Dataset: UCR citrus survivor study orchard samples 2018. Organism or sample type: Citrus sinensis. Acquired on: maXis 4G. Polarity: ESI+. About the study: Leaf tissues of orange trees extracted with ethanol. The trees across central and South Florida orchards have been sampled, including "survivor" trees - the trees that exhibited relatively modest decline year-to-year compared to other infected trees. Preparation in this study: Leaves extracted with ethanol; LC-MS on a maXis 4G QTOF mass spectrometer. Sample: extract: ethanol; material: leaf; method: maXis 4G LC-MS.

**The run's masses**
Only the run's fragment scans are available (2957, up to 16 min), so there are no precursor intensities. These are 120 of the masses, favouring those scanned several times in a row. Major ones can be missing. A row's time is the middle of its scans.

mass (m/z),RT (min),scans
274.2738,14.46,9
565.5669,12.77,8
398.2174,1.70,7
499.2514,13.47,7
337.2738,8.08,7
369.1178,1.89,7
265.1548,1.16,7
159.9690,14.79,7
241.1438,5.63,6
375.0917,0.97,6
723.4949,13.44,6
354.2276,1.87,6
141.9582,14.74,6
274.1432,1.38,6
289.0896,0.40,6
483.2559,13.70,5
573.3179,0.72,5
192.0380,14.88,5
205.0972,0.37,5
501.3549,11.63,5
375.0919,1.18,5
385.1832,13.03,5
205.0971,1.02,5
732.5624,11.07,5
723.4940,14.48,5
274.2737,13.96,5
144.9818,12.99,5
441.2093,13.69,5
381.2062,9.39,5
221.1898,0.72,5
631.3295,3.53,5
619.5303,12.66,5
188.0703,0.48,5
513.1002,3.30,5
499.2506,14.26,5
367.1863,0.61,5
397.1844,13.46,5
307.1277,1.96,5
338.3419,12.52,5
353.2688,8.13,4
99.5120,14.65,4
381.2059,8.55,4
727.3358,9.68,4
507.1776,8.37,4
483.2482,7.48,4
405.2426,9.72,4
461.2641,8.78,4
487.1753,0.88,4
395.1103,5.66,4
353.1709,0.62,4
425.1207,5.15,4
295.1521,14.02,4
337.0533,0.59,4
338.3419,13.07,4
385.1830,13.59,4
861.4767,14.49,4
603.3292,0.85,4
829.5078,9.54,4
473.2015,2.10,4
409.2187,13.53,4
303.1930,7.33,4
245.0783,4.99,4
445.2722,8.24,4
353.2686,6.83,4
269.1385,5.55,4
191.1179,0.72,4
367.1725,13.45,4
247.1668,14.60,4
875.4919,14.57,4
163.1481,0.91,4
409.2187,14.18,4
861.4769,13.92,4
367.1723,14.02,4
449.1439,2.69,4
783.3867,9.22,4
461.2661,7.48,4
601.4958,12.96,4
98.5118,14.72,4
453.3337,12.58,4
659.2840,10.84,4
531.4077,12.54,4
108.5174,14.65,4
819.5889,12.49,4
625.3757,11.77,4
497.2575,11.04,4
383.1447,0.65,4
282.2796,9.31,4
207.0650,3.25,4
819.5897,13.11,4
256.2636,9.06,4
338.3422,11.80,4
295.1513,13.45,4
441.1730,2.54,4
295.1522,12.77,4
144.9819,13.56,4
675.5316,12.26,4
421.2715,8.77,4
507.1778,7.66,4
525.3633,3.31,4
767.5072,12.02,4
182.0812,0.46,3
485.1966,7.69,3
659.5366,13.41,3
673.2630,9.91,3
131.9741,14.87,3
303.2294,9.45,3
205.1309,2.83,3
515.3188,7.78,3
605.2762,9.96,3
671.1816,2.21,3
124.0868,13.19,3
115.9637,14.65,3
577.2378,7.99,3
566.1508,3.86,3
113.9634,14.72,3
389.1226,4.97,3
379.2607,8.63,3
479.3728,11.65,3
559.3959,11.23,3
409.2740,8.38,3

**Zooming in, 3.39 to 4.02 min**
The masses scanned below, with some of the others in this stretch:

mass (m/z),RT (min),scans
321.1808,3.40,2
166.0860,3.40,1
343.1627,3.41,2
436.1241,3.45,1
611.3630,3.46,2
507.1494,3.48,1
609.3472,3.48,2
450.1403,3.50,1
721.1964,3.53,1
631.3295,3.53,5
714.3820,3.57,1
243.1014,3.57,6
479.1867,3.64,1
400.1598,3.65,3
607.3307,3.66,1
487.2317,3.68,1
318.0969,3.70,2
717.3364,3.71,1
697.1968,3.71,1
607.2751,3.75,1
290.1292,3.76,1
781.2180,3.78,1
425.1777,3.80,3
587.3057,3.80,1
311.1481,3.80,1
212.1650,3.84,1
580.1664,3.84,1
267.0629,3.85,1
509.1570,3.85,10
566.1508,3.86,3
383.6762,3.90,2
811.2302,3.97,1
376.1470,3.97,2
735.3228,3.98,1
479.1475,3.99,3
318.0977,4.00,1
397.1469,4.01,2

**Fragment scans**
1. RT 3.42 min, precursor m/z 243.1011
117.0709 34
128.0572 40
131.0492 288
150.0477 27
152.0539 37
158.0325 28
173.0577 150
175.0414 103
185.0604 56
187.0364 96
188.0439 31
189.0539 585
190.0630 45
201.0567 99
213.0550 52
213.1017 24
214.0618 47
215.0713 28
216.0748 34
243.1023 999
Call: Tentative formulas, best first: C15H15O3+, score 0.74. Under C15H15O3+: assigned ions: 189.0539 C11H9O3+, 131.0492 C9H7O+. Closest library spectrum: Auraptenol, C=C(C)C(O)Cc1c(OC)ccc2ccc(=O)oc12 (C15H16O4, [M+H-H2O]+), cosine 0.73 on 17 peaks; too weak to name it.

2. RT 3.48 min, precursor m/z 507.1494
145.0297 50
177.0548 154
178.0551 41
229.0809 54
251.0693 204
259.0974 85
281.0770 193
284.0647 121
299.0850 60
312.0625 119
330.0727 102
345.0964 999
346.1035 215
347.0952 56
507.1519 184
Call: Tentatively COc1cc(-c2cc(=O)c3c(O)c(OC)c(OC)cc3o2)ccc1OC1OC(CO)C(O)C(O)C1O or a related isomer (C24H26O12, [M+H]+). Likely class: Flavonoids.
Fragment ions: 177.0548 C10H9O3+; 251.0693 C16H11O3+; 312.0625 C17H12O6+•; 330.0727 C17H14O7+•; 345.0964 C18H17O7+; 346.1035 C18H18O7+•; 347.0952 C14H19O10+; 507.1519 precursor

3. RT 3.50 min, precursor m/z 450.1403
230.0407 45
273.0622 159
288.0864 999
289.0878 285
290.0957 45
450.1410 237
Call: Ion C21H24NO10+, likely [M+H]+ of C21H23NO10; structure open.
Fragment ions: 273.0622 C14H11NO5+•; 288.0864 C15H14NO5+; 450.1410 precursor

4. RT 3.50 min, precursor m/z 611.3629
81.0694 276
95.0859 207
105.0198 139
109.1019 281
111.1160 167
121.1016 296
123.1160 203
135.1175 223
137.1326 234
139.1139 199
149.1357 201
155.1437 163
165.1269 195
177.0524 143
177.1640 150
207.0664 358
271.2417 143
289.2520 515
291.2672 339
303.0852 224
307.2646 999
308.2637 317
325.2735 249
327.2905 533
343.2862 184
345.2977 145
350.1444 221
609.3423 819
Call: Fragments with one fitting formula: 165.1269 C11H17O+, 137.1326 C10H17+, 123.1160 C9H15+, 111.1160 C8H15+, 95.0859 C7H11+, 81.0694 C6H9+. Formula: undetermined. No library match.

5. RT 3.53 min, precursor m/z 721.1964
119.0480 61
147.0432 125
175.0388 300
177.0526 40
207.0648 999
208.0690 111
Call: Tentative composition C33H37O18+.
Fragment ions: 119.0480 C8H7O+; 147.0432 C9H7O2+; 175.0388 C10H7O3+; 207.0648 C11H11O4+

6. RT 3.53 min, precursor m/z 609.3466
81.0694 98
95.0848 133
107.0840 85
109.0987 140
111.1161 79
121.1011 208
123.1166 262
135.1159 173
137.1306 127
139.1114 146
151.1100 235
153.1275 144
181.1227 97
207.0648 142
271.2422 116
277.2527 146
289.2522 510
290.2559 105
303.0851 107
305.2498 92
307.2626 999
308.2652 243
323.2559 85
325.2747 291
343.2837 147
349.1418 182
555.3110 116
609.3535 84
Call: Ion C29H53O13+, likely [M+H]+ of C29H52O13; structure open. This ion alone may not settle the call.
Fragment ions: 81.0694 C6H9+; 95.0848 C7H11+; 111.1161 C8H15+; 121.1011 C9H13+; 123.1166 C9H15+; 135.1159 C10H15+; 139.1114 C9H15O+; 153.1275 C10H17O+; 181.1227 C11H17O2+; 207.0648 C11H11O4+; 271.2422 C20H31+; 277.2527 C19H33O+; 289.2522 C20H33O+; 303.0851 C16H15O6+; 307.2626 C20H35O2+; 323.2559 C20H35O3+; 343.2837 C20H39O4+

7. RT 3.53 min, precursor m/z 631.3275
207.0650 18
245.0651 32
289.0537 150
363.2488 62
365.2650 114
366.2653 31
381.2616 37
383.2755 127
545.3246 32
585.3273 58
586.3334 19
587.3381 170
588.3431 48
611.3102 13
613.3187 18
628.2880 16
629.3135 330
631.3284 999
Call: Comes out with scan 6, and the two masses fit one molecule, C29H52O13, as [M+H]+ there and [M+Na]+ here. The ion is then C29H52NaO13+.
Fragment ions: 207.0650 C11H11O4+; 245.0651 C10H13O7+; 289.0537 C11H13O9+; 363.2488 C20H36NaO4+; 365.2650 C20H38NaO4+; 383.2755 C20H40NaO5+; 587.3381 C28H52NaO11+ (loss of CO2); 613.3187 C29H50NaO12+ (loss of H2O); 631.3284 precursor

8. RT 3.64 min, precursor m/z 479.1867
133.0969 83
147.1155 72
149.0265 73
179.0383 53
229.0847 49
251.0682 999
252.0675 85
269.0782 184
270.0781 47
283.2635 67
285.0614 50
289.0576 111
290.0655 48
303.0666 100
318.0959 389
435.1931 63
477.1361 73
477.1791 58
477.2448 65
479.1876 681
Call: Tentative composition C22H32NaO10+. A better scan would help confirm this.
Fragment ions: 147.1155 C11H15+; 229.0847 C14H13O3+; 269.0782 C14H14NaO4+; 303.0666 C10H16NaO9+; 479.1876 precursor

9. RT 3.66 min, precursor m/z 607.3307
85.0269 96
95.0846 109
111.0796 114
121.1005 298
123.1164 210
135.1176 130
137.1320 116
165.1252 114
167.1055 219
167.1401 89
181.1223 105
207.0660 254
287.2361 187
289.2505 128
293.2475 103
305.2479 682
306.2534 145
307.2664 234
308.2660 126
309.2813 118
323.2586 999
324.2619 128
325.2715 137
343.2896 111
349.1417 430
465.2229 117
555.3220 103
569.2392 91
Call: Fragments with one fitting formula: 137.1320 C10H17+, 123.1164 C9H15+, 121.1005 C9H13+, 95.0846 C7H11+. Formula: undetermined. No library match.

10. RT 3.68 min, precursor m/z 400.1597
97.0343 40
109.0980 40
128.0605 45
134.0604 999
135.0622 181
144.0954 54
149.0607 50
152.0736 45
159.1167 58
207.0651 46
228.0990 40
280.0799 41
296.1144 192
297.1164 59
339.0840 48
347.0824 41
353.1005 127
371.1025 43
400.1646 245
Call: Tentative composition C18H26NO9+. A better scan would help confirm this.
Fragment ions: 134.0604 C8H8NO+; 159.1167 C12H15+; 207.0651 C11H11O4+; 280.0799 C13H14NO6+

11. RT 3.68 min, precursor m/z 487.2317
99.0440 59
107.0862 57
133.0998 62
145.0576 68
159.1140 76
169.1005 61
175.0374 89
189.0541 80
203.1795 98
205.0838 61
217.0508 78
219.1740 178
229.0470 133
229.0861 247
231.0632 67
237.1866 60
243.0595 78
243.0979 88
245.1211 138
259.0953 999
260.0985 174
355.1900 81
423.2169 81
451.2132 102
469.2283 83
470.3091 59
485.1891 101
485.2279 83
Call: Composition C27H35O8+; not identified further. A better scan would help confirm this.
Fragment ions: 99.0440 C5H7O2+; 107.0862 C8H11+; 133.0998 C10H13+; 169.1005 C13H13+; 175.0374 C10H7O3+; 189.0541 C11H9O3+; 203.1795 C15H23+; 219.1740 C15H23O+; 229.0861 C14H13O3+; 259.0953 C15H15O4+; 355.1900 C22H27O4+; 423.2169 C26H31O5+ (loss of CH2O2 + H2O)

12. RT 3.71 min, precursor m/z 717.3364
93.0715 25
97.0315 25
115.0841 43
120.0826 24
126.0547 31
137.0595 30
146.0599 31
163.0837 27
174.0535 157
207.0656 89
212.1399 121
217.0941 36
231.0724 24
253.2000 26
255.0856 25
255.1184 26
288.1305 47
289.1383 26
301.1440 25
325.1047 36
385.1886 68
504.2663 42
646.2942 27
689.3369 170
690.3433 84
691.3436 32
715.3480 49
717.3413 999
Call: Fragments with one fitting formula: 126.0547 C6H8NO2+. Formula: undetermined. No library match.

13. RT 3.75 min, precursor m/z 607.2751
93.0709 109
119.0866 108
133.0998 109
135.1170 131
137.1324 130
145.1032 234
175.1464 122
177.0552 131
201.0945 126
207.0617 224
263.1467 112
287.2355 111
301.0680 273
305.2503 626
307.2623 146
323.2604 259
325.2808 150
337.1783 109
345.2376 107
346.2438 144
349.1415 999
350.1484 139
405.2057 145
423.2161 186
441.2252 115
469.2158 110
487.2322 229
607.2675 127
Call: Composition C31H43O12+; not identified further. A better scan would help confirm this.

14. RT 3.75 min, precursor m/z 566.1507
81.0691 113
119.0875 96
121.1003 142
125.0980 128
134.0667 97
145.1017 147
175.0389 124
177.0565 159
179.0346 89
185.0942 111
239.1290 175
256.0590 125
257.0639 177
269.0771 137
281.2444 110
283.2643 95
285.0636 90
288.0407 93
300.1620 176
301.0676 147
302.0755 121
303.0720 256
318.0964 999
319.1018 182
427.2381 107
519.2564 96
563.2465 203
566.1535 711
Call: Fragments with one fitting formula: 121.1003 C9H13+, 81.0691 C6H9+. Formula: undetermined. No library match.

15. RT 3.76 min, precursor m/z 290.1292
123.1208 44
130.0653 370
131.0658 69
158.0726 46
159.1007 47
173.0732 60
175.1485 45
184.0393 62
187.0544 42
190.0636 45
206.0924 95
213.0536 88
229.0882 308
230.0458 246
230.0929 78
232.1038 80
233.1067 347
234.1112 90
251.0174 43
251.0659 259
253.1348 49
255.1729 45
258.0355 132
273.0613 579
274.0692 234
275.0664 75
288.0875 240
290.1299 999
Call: Fragments with one fitting formula: 130.0653 C9H8N+. Commonly read as 130.0653 (indole methylene), though other structures fit. Formula: undetermined. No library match.

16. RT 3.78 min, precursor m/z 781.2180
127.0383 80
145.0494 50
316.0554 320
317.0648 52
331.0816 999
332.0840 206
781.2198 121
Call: Tentative composition C35H41O20+.
Fragment ions: 127.0383 C6H7O3+; 145.0494 C6H9O4+; 316.0554 C16H12O7+•; 317.0648 C16H13O7+; 331.0816 C17H15O7+; 781.2198 precursor

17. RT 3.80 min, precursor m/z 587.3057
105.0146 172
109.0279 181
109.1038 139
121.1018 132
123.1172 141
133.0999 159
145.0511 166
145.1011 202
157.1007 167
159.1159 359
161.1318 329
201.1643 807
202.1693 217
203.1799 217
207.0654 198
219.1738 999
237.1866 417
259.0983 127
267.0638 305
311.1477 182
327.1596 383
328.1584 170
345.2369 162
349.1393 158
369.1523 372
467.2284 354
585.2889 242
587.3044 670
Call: Tentative composition C29H47O12+. A better scan would help confirm this.

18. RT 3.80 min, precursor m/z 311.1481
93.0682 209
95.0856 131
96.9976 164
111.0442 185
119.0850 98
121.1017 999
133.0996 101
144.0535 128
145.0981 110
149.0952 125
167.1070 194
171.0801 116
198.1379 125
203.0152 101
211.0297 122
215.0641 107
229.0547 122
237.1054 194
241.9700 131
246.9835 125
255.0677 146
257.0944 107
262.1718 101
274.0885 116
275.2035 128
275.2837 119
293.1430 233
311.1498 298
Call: Tentative composition C16H23O6+. Much of the strong signal is not assigned to this ion.

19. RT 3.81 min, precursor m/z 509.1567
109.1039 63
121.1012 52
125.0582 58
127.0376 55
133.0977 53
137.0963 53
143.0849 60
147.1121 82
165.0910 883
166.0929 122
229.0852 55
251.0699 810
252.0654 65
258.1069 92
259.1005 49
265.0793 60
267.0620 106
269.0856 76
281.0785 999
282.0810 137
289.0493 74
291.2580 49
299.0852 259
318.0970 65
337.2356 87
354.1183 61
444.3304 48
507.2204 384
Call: Fragments with one fitting formula: 165.0910 C10H13O2+, 147.1121 C6H15N2O2+, 143.0849 C11H11+, 137.0963 C9H13O+, 121.1012 C9H13+. Formula: undetermined. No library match.

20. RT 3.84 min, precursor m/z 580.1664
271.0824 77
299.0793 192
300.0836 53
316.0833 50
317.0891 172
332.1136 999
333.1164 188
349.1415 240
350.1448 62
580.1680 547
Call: Tentative formulas, best first: C27H34NO9S2+, score 0.08. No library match.

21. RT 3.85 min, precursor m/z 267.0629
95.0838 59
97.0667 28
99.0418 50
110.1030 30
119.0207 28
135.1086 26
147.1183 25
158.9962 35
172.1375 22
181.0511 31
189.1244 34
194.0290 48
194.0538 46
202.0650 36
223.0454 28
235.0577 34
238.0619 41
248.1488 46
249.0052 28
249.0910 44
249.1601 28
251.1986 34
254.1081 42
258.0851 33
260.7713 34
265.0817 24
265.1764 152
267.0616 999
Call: Tentative composition C14H12NaO4+.

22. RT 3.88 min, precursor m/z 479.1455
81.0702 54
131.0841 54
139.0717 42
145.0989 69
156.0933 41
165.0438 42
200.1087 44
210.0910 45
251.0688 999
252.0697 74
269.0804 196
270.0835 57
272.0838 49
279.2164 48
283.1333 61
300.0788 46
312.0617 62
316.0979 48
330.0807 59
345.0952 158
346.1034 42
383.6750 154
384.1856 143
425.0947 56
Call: Tentative composition C28H24NaO6+. A better scan would help confirm this.
Fragment ions: 81.0702 C6H9+; 131.0841 C10H11+; 139.0717 C6H12NaO2+; 251.0688 C16H11O3+; 269.0804 C16H13O4+; 283.1333 C18H19O3+

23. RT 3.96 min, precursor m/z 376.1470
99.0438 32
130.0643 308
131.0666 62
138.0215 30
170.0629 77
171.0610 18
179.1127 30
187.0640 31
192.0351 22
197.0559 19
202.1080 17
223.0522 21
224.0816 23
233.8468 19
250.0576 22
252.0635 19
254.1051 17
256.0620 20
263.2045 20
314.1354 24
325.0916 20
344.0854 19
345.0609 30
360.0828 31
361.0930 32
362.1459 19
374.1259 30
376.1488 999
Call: Fragments with one fitting formula: 130.0643 C9H8N+, 99.0438 C5H7O2+. Commonly read as 130.0643 (indole methylene), though other structures fit. Formula: undetermined. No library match.

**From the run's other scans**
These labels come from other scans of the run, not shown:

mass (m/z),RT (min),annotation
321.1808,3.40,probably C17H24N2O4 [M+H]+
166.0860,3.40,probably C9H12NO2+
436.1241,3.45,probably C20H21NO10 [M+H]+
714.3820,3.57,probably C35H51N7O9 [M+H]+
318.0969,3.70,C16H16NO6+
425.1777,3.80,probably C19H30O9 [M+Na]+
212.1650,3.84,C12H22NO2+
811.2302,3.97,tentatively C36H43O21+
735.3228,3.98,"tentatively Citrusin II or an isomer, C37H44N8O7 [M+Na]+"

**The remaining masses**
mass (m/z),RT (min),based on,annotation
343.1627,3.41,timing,probably [M+Na]+ of the molecule that gives 321.1808 (C17H24N2O4)
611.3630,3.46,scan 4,unassigned
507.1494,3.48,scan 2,"tentatively COc1cc(-c2cc(=O)c3c(O)c(OC)c(OC)cc3o2)ccc1OC1OC(CO)C(O)C(O)C1O or an isomer, C24H26O12 [M+H]+"
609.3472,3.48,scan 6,probably C29H52O13 [M+H]+
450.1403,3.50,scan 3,probably C21H23NO10 [M+H]+
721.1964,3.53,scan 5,tentatively C33H37O18+
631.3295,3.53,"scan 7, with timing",probably [M+Na]+ of the molecule that gives 609.3472 (C29H52O13)
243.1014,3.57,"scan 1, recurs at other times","unassigned (perhaps background, or a peak's tail)"
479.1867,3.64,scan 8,tentatively C22H32NaO10+
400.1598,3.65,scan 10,tentatively C18H26NO9+
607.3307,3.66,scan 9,unassigned
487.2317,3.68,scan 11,probably C27H35O8+
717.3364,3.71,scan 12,unassigned
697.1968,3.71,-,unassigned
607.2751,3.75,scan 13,probably C31H43O12+
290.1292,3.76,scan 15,unassigned
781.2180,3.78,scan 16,tentatively C35H41O20+
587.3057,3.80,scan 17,tentatively C29H47O12+
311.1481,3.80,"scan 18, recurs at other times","tentatively C16H23O6+ (the spectrum may be mixed) (perhaps background, or a peak's tail)"
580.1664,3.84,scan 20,unassigned
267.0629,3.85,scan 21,tentatively C14H12NaO4+
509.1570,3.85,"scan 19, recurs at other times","unassigned (perhaps background, or a peak's tail)"
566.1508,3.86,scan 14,unassigned
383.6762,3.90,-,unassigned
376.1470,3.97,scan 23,unassigned
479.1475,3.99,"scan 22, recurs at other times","tentatively C28H24NaO6+ (perhaps background, or a peak's tail)"
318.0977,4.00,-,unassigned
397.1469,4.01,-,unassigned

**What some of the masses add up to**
- At 3.40 min, 2 masses probably come from one molecule, C17H24N2O4: 321.1808 [M+H]+ and 343.1627 [M+Na]+.
- At 3.48 min, 2 masses probably come from one molecule, C29H52O13: 609.3472 [M+H]+ and 631.3295 [M+Na]+.